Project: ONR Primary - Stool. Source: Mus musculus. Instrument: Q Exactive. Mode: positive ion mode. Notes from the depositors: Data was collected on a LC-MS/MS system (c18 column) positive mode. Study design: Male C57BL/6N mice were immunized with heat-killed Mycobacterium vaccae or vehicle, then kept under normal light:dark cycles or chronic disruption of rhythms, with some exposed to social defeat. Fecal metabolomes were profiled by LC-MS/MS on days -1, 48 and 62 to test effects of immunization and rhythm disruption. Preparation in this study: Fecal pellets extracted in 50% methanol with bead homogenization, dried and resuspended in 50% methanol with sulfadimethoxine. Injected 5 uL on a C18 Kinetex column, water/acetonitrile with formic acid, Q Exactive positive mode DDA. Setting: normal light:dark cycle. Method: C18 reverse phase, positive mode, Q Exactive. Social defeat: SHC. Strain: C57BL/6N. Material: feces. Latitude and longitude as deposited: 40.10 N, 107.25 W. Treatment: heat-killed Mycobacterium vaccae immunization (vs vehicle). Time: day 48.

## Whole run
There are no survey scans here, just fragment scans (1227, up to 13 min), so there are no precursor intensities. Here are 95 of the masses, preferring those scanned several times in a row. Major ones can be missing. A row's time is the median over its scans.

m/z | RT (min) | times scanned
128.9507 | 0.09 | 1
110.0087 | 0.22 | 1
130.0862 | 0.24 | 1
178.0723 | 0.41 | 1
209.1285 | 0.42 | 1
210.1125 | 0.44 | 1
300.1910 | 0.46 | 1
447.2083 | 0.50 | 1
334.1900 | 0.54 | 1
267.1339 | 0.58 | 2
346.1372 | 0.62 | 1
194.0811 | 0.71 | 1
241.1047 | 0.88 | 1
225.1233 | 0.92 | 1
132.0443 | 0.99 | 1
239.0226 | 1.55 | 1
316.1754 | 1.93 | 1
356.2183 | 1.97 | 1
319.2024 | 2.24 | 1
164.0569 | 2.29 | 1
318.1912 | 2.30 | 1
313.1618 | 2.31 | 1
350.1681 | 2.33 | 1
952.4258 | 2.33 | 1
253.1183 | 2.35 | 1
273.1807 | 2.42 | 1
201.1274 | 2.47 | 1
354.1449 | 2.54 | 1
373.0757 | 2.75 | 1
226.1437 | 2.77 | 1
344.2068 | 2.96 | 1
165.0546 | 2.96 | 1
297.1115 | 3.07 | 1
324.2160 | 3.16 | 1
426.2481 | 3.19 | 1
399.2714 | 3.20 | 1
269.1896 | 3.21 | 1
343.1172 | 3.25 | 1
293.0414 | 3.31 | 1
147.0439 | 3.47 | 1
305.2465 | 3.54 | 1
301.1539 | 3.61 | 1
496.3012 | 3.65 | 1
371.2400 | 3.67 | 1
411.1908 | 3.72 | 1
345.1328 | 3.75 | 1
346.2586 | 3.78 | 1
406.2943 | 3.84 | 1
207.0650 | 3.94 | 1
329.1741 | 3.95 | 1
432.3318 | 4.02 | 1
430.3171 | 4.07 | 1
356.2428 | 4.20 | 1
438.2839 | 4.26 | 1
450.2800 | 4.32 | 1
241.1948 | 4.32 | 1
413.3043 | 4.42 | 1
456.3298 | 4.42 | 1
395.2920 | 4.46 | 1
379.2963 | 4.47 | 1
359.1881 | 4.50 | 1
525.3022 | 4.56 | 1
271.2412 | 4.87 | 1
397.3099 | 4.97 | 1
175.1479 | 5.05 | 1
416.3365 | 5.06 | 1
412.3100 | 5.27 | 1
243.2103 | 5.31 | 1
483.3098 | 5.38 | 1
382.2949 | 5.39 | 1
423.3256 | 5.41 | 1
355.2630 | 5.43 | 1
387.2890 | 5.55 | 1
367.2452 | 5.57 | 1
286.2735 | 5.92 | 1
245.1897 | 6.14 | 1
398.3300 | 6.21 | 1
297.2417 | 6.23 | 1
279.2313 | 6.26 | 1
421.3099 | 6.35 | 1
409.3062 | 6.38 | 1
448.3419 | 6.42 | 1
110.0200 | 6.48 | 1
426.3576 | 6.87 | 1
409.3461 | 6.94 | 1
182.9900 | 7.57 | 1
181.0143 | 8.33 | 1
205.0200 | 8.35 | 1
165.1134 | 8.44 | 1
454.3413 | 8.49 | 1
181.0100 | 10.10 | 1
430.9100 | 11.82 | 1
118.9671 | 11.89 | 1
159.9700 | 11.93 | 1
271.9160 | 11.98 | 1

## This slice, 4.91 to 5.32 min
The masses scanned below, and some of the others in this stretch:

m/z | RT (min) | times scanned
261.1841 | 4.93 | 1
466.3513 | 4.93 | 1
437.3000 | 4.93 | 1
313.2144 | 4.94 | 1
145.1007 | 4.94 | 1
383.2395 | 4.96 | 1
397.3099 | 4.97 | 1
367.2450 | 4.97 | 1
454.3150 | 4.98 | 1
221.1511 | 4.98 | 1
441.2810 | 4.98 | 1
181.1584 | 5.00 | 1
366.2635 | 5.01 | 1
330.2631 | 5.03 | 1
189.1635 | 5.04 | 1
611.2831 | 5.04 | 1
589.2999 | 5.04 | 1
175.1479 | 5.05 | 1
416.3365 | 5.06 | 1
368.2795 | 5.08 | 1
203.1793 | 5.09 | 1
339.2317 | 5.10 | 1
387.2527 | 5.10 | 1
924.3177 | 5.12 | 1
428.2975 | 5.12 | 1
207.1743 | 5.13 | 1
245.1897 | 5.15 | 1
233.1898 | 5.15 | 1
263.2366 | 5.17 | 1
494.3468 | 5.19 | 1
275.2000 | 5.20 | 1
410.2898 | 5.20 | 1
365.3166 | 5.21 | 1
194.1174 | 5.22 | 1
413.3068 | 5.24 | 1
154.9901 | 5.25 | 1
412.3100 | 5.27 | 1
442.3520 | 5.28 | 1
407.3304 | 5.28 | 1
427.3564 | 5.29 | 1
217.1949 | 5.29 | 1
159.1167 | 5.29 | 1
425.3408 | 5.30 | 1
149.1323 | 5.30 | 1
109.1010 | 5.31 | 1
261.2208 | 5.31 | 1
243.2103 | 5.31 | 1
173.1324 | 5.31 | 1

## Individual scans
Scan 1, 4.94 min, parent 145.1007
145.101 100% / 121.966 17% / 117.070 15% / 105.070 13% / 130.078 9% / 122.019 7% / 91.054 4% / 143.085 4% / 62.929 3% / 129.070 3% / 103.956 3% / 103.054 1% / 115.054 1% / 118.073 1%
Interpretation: Ion formula C11H13+; adduct and structure open.
Peaks:
- 145.101 precursor
- 130.078 C10H10+•
- 129.070 C10H9+ loss of CH4
- 117.070 C9H9+ loss of C2H4
- 115.054 C9H7+ loss of C2H6
- 105.070 C8H9+ loss of C3H4
- 103.054 C8H7+ loss of C3H6
- 91.054 C7H7+ loss of C4H6

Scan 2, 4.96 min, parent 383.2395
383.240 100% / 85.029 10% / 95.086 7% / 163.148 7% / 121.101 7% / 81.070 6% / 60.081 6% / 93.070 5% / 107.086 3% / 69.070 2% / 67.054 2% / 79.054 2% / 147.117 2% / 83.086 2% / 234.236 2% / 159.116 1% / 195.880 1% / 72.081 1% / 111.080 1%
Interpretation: Low-mass fragments fit 163.148 C12H19+, 159.116 C12H15+, 147.117 C11H15+, 121.101 C9H13+, 107.086 C8H11+, 95.086 C7H11+, 93.070 C7H9+, 85.029 C4H5O2+, 83.086 C6H11+, 81.070 C6H9+, 79.054 C6H7+, 72.081 C4H10N+, 69.070 C5H9+, 67.054 C5H7+, 60.081 C3H10N+. Commonly read as 85.029 (the acylcarnitine marker), though other structures fit.

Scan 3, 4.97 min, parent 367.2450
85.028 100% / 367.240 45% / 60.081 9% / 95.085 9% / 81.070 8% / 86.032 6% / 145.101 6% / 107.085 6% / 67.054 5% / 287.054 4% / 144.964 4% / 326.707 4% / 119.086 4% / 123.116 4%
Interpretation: Tentatively bempedoic acid, CC(C)(CCCCCC(O)CCCCCC(C)(C)C(=O)O)C(=O)O or a related isomer (C19H36O5, [M+Na]+). This scan alone may not settle the call.
Peaks:
- 145.101 C11H13+
- 107.085 C8H11+
- 95.085 C7H11+
- 85.028 C4H5O2+
- 81.070 C6H9+
- 67.054 C5H7+

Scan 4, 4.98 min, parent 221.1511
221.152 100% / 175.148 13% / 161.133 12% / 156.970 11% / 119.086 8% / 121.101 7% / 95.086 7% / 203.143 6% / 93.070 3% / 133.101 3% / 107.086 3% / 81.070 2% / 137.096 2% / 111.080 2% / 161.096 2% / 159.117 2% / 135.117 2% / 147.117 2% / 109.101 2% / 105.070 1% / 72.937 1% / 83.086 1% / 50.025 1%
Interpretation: C12H22NaO2+; most likely C12H22O2 as [M+Na]+. No structure assigned. This ion alone may not settle the call.
Peaks:
- 221.152 precursor
- 161.133 C12H17+
- 147.117 C11H15+
- 137.096 C9H13O+
- 135.117 C10H15+
- 133.101 C10H13+
- 121.101 C9H13+
- 119.086 C9H11+
- 111.080 C7H11O+
- 109.101 C8H13+
- 107.086 C8H11+
- 105.070 C8H9+
- 95.086 C7H11+
- 93.070 C7H9+
- 83.086 C6H11+
- 81.070 C6H9+

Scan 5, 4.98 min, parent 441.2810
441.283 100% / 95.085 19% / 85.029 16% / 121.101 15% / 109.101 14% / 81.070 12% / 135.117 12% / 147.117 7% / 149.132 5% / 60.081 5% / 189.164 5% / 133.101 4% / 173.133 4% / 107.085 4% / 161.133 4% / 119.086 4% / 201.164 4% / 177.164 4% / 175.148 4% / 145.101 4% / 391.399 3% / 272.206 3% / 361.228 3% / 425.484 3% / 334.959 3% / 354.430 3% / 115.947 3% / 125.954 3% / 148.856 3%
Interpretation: Low-mass fragments fit 173.133 C13H17+, 161.133 C12H17+, 149.132 C11H17+, 147.117 C11H15+, 145.101 C11H13+, 135.117 C10H15+, 133.101 C10H13+, 121.101 C9H13+, 119.086 C9H11+, 109.101 C8H13+, 107.085 C8H11+, 95.085 C7H11+, 85.029 C4H5O2+, 81.070 C6H9+, 60.081 C3H10N+. Commonly read as 85.029 (the acylcarnitine marker), though other structures fit.

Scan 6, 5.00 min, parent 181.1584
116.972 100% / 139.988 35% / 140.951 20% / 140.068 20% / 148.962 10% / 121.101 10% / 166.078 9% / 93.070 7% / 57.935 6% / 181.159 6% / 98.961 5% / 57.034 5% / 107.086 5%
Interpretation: Ion formula C12H21O+; adduct and structure open. Some main peaks are unassigned, so the spectrum may be mixed.

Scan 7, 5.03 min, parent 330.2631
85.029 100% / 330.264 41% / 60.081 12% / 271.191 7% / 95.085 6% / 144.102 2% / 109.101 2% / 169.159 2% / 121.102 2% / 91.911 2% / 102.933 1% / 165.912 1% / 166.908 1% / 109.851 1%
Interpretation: Level 3: CAR 11:0 | C18H35NO4 | [M+H]+.
Peaks:
- 330.264 precursor
- 271.191 C15H27O4+ loss of C3H9N
- 95.085 C7H11+
- 85.029 C4H5O2+
- 60.081 C3H10N+

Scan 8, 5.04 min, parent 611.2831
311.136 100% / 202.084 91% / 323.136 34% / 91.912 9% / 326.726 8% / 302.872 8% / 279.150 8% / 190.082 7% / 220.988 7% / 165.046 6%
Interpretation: C33H40N4NaO6+; most likely C33H40N4O6 as [M+Na]+. No structure assigned. Likely class: Tetrapyrroles and derivatives. This ion alone may not settle the call.
Peaks:
- 279.150 C18H19N2O+
- 202.084 C10H13NNaO2+
- 190.082 C6H12N3O4+

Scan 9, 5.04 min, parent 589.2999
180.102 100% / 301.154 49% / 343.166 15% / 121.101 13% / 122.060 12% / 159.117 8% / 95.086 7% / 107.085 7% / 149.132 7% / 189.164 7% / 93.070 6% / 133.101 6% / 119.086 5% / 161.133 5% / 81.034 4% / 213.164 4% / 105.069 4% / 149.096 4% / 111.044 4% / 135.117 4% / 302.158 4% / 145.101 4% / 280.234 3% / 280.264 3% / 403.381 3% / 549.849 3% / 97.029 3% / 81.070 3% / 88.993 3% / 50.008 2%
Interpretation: Elutes with scan 8, and together they fit one molecule, C33H40N4O6, as [M+Na]+ there and [M+H]+ here. The ion is then C33H41N4O6+.
Peaks:
- 343.166 C19H23N2O4+
- 301.154 C17H21N2O3+
- 213.164 C16H21+
- 189.164 C14H21+
- 180.102 C10H14NO2+
- 161.133 C12H17+
- 159.117 C12H15+
- 149.132 C11H17+
- 133.101 C10H13+
- 122.060 C7H8NO+
- 121.101 C9H13+
- 119.086 C9H11+
- 107.085 C8H11+
- 105.069 C8H9+
- 95.086 C7H11+
- 93.070 C7H9+
- 81.034 C5H5O+
Chance of each structure for C33H40N4O6 [M+H]+:
- C=CC1=C(C)C(Cc2[nH]c(Cc3[nH]c(CC4NC(=O)C(C)=C4C=C)c(C)c3CCC(=O)O)c(CCC(=O)O)c2C)NC1=O 0.22
- CCC1=C(C)C(=O)NC1=Cc1[nH]c(Cc2[nH]c(C=C3NC(=O)C(C)=C3CC)c(C)c2CCC(=O)O)c(CCC(=O)O)c1C 0.03
- C=CC1=C(C)C(Cc2[nH]c(Cc3[nH]c(CC4NC(=O)C(C=C)=C4C)c(C)c3CCC(=O)O)c(CCC(=O)O)c2C)NC1=O (in silico) 0.03
- something else 0.72

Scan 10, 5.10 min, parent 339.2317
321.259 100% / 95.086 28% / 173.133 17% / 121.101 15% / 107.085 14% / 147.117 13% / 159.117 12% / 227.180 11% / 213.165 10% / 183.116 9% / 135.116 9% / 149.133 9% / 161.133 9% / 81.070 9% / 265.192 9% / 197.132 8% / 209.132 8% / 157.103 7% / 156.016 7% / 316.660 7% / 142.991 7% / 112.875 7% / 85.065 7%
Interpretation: Tentative composition C23H31O2+. The call may need more than this one scan.
Peaks:
- 227.180 C17H23+
- 213.165 C16H21+
- 209.132 C16H17+
- 197.132 C15H17+
- 183.116 C14H15+
- 173.133 C13H17+
- 161.133 C12H17+
- 159.117 C12H15+
- 149.133 C11H17+
- 147.117 C11H15+
- 135.116 C10H15+
- 121.101 C9H13+
- 107.085 C8H11+
- 95.086 C7H11+
- 85.065 C5H9O+
- 81.070 C6H9+

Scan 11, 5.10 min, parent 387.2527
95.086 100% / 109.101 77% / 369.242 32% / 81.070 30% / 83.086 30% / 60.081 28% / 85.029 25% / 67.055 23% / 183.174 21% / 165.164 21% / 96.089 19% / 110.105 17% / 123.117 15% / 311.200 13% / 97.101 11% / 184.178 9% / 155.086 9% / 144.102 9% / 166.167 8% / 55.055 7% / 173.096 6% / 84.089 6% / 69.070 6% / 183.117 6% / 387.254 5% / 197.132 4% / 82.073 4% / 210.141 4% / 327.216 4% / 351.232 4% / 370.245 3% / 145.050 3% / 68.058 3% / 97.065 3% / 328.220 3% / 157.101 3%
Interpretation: Ion formula C24H35O4+; adduct and structure open. This scan alone may not settle the call.
Peaks:
- 387.254 precursor
- 369.242 C24H33O3+ loss of H2O
- 311.200 C21H27O2+ loss of C3H8O2
- 197.132 C15H17+
- 183.174 C12H23O+
- 183.117 C14H15+
- 173.096 C12H13O+
- 165.164 C12H21+
- 155.086 C12H11+
- 123.117 C9H15+
- 109.101 C8H13+
- 97.101 C7H13+
- 95.086 C7H11+
- 85.029 C4H5O2+
- 83.086 C6H11+
- 81.070 C6H9+
- 69.070 C5H9+
- 67.055 C5H7+
- 55.055 C4H7+

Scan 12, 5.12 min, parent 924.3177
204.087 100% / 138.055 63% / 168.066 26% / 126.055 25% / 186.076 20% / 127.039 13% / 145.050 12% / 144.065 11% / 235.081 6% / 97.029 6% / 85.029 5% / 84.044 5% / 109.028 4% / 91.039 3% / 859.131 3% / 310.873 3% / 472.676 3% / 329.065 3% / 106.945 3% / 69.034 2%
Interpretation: Tentative composition C35H58NO27+.
Peaks:
- 235.081 C9H15O7+
- 204.087 C8H14NO5+
- 186.076 C8H12NO4+
- 168.066 C8H10NO3+
- 145.050 C6H9O4+
- 144.065 C6H10NO3+
- 138.055 C7H8NO2+
- 127.039 C6H7O3+
- 126.055 C6H8NO2+
- 109.028 C6H5O2+
- 97.029 C5H5O2+
- 85.029 C4H5O2+
- 84.044 C4H6NO+

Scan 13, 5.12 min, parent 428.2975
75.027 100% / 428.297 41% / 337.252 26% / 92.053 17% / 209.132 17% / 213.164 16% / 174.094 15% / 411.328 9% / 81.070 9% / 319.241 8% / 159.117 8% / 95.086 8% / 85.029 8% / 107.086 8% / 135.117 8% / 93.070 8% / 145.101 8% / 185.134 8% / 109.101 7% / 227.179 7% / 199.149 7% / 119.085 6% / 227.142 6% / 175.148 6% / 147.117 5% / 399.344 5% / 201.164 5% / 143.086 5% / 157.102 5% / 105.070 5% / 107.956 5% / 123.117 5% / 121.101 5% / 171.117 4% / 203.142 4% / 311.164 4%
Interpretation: Tentative composition C27H42NOS+.
Peaks:
- 428.297 precursor
- 337.252 C24H33O+ loss of C3H9NS
- 319.241 C24H31+
- 227.179 C17H23+
- 227.142 C16H19O+
- 213.164 C16H21+
- 209.132 C16H17+
- 201.164 C15H21+
- 199.149 C15H19+
- 175.148 C13H19+
- 174.094 C8H16NOS+
- 171.117 C13H15+
- 159.117 C12H15+
- 157.102 C12H13+
- 147.117 C11H15+
- 145.101 C11H13+
- 143.086 C11H11+
- 135.117 C10H15+
- 123.117 C9H15+
- 121.101 C9H13+
- 119.085 C9H11+
- 109.101 C8H13+
- 107.086 C8H11+
- 105.070 C8H9+
- 95.086 C7H11+
- 93.070 C7H9+
- 92.053 C3H10NS+
- 81.070 C6H9+
- 75.027 C3H7S+
Chance of each structure for C27H45NO3S [M+H-2H2O]+:
- CSCCNC(=O)CCC(C)C1CCC2C3C=CC4CC(O)CCC4(C)C3CC(O)C12C (in silico) 0.19
- something else 0.81

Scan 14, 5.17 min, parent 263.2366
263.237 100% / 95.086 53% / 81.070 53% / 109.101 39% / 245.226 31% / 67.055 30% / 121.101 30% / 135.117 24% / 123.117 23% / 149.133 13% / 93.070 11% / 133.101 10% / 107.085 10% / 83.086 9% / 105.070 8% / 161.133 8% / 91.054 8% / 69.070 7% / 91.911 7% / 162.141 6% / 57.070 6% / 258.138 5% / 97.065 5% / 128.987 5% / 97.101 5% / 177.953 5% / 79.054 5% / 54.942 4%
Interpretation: Ion formula C18H31O+; adduct and structure open. Likely class: Fatty Acyls.
Peaks:
- 263.237 precursor
- 245.226 C18H29+ loss of H2O
- 161.133 C12H17+
- 149.133 C11H17+
- 135.117 C10H15+
- 133.101 C10H13+
- 123.117 C9H15+
- 121.101 C9H13+
- 109.101 C8H13+
- 107.085 C8H11+
- 105.070 C8H9+
- 97.101 C7H13+
- 97.065 C6H9O+
- 95.086 C7H11+
- 93.070 C7H9+
- 91.054 C7H7+
- 83.086 C6H11+
- 81.070 C6H9+
- 79.054 C6H7+
- 69.070 C5H9+
- 67.055 C5H7+
- 57.070 C4H9+

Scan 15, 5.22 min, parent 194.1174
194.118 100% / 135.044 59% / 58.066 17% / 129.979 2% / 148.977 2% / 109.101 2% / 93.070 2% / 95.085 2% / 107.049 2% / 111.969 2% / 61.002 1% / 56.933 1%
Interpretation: Tentatively (4-carboxyphenyl)methyl-trimethylazanium, C[N+](C)(C)Cc1ccc(C(=O)O)cc1 (C11H16NO2, [M]+).
Peaks:
- 194.118 precursor
- 135.044 C8H7O2+ loss of C3H9N
- 58.066 C3H8N+
Chance of each structure for C11H16NO2 [M]+:
- (4-carboxyphenyl)methyl-trimethylazanium, C[N+](C)(C)Cc1ccc(C(=O)O)cc1 0.58
- (3-carboxyphenyl)methyl-trimethylazanium, C[N+](C)(C)Cc1cccc(C(=O)O)c1 0.06
- something else 0.36

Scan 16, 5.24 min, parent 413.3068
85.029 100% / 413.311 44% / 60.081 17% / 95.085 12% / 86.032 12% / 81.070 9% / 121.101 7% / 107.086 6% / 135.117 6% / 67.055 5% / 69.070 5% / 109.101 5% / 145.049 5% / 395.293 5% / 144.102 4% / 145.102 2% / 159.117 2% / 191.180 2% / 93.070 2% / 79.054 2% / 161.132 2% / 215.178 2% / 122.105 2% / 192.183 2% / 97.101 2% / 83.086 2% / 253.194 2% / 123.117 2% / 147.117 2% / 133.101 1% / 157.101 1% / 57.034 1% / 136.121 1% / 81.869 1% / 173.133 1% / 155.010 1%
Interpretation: Ion formula C27H41O3+; adduct and structure open. This scan alone may not settle the call.
Peaks:
- 395.293 C27H39O2+ loss of H2O
- 135.117 C10H15+
- 121.101 C9H13+
- 109.101 C8H13+
- 107.086 C8H11+
- 95.085 C7H11+
- 85.029 C4H5O2+
- 81.070 C6H9+
- 69.070 C5H9+
- 67.055 C5H7+
Chance of each structure for C27H40O3 [M+H]+:
- Calcipotriol, C=C1C(=CC=C2CCCC3(C)C2CCC3C(C)C=CC(O)C2CC2)CC(O)CC1O 0.32
- something else 0.68

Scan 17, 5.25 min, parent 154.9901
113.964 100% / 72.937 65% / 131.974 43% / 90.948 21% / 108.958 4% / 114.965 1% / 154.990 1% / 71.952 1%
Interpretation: Likely inorganic or metal-containing ion.

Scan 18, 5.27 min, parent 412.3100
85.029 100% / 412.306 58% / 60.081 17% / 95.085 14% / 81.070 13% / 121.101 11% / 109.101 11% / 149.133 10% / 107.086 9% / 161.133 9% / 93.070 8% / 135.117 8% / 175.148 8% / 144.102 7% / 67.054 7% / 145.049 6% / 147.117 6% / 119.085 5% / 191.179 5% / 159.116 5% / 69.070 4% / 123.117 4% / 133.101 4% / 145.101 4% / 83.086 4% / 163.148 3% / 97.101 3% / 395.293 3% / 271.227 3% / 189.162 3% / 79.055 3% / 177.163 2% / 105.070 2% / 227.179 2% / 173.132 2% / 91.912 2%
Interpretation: Low-mass fragments fit 161.133 C12H17+, 149.133 C11H17+, 147.117 C11H15+, 144.102 C7H14NO2+, 135.117 C10H15+, 121.101 C9H13+, 119.085 C9H11+, 109.101 C8H13+, 107.086 C8H11+, 95.085 C7H11+, 93.070 C7H9+, 85.029 C4H5O2+, 81.070 C6H9+, 67.054 C5H7+, 60.081 C3H10N+. Commonly read as 85.029 (the acylcarnitine marker), though other structures fit.

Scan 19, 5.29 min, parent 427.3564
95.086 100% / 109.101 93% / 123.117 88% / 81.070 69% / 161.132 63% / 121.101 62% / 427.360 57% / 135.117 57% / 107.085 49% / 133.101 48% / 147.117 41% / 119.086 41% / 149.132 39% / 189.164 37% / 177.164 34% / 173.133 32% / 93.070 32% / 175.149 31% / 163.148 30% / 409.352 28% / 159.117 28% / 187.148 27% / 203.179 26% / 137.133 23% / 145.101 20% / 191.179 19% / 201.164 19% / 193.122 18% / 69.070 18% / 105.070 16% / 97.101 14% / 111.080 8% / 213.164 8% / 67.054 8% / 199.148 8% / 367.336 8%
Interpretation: Tentative formulas, best first: C29H47O2+ 0.89. Assuming C29H47O2+: fragments: 367.336 C27H43+, 213.164 C16H21+, 203.179 C15H23+, 201.164 C15H21+, 199.148 C15H19+, 193.122 C12H17O2+, 191.179 C14H23+, 189.164 C14H21+, 187.148 C14H19+, 177.164 C13H21+, 175.149 C13H19+, 173.133 C13H17+, 163.148 C12H19+, 161.132 C12H17+, 159.117 C12H15+, 149.132 C11H17+, 147.117 C11H15+, 145.101 C11H13+, 137.133 C10H17+, 135.117 C10H15+, 133.101 C10H13+, 123.117 C9H15+, 121.101 C9H13+, 119.086 C9H11+, 111.080 C7H11O+, 109.101 C8H13+, 107.085 C8H11+, 105.070 C8H9+, 97.101 C7H13+, 95.086 C7H11+, 93.070 C7H9+, 81.070 C6H9+, 69.070 C5H9+, 67.054 C5H7+.

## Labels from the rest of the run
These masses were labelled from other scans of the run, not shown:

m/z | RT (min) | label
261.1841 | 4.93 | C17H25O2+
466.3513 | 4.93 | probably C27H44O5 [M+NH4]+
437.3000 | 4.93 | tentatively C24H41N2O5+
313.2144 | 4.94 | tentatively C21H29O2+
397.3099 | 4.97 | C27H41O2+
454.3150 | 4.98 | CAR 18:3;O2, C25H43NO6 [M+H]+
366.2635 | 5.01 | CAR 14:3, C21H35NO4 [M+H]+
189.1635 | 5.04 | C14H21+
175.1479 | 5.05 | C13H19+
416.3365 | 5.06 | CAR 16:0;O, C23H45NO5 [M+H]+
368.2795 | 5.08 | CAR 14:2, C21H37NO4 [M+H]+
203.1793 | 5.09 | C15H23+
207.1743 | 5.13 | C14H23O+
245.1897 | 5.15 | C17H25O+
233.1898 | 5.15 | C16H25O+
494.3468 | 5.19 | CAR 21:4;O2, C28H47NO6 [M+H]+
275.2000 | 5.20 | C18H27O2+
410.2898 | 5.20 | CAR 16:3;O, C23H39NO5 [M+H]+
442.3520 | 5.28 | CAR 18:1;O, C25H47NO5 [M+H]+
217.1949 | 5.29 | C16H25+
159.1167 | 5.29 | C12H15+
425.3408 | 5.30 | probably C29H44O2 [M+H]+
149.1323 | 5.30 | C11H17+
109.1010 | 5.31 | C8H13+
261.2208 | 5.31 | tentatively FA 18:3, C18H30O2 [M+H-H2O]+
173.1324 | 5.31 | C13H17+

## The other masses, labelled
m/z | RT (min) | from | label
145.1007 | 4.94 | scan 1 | C11H13+
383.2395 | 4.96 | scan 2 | unknown
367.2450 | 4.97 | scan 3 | tentatively bempedoic acid or an isomer, C19H36O5 [M+Na]+
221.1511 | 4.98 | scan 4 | probably C12H22O2 [M+Na]+
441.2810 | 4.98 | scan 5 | unknown
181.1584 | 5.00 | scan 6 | probably C12H21O+ (the spectrum may be mixed)
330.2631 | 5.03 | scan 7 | CAR 11:0, C18H35NO4 [M+H]+
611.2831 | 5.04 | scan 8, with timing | probably [M+Na]+ of the molecule that gives 589.2999 (C33H40N4O6)
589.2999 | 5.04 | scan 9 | probably C33H40N4O6 [M+H]+
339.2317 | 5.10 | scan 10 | tentatively C23H31O2+
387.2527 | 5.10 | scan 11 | probably C24H35O4+
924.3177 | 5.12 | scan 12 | tentatively C35H58NO27+
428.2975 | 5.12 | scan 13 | tentatively C27H42NOS+
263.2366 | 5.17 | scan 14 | C18H31O+
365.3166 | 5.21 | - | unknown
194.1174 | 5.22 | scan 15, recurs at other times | tentatively (4-carboxyphenyl)methyl-trimethylazanium, C11H16NO2 [M]+, usually a lab contaminant (perhaps background, or a peak's tail)
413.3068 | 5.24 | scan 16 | probably C27H41O3+
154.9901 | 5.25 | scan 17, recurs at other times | probably an inorganic or metal-containing ion (perhaps background, or a peak's tail)
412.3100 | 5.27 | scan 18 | unknown
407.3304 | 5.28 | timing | probably [M+H-H2O]+ of the molecule that gives 425.3408 (C29H44O2)
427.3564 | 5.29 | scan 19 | unknown
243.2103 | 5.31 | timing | probably [M+H-2H2O]+ of the molecule that gives 261.2208 (tentatively FA 18:3)

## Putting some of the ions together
- At 5.04 min, 2 masses probably come from one molecule, C33H40N4O6: 589.2999 [M+H]+ and 611.2831 [M+Na]+.
- At 5.30 min, 2 masses probably come from one molecule, C29H44O2: 425.3408 [M+H]+ and 407.3304 [M+H-H2O]+.
- At 5.31 min, 2 masses probably come from one molecule, tentatively FA 18:3 (C18H30O2): 261.2208 [M+H-H2O]+ and 243.2103 [M+H-2H2O]+.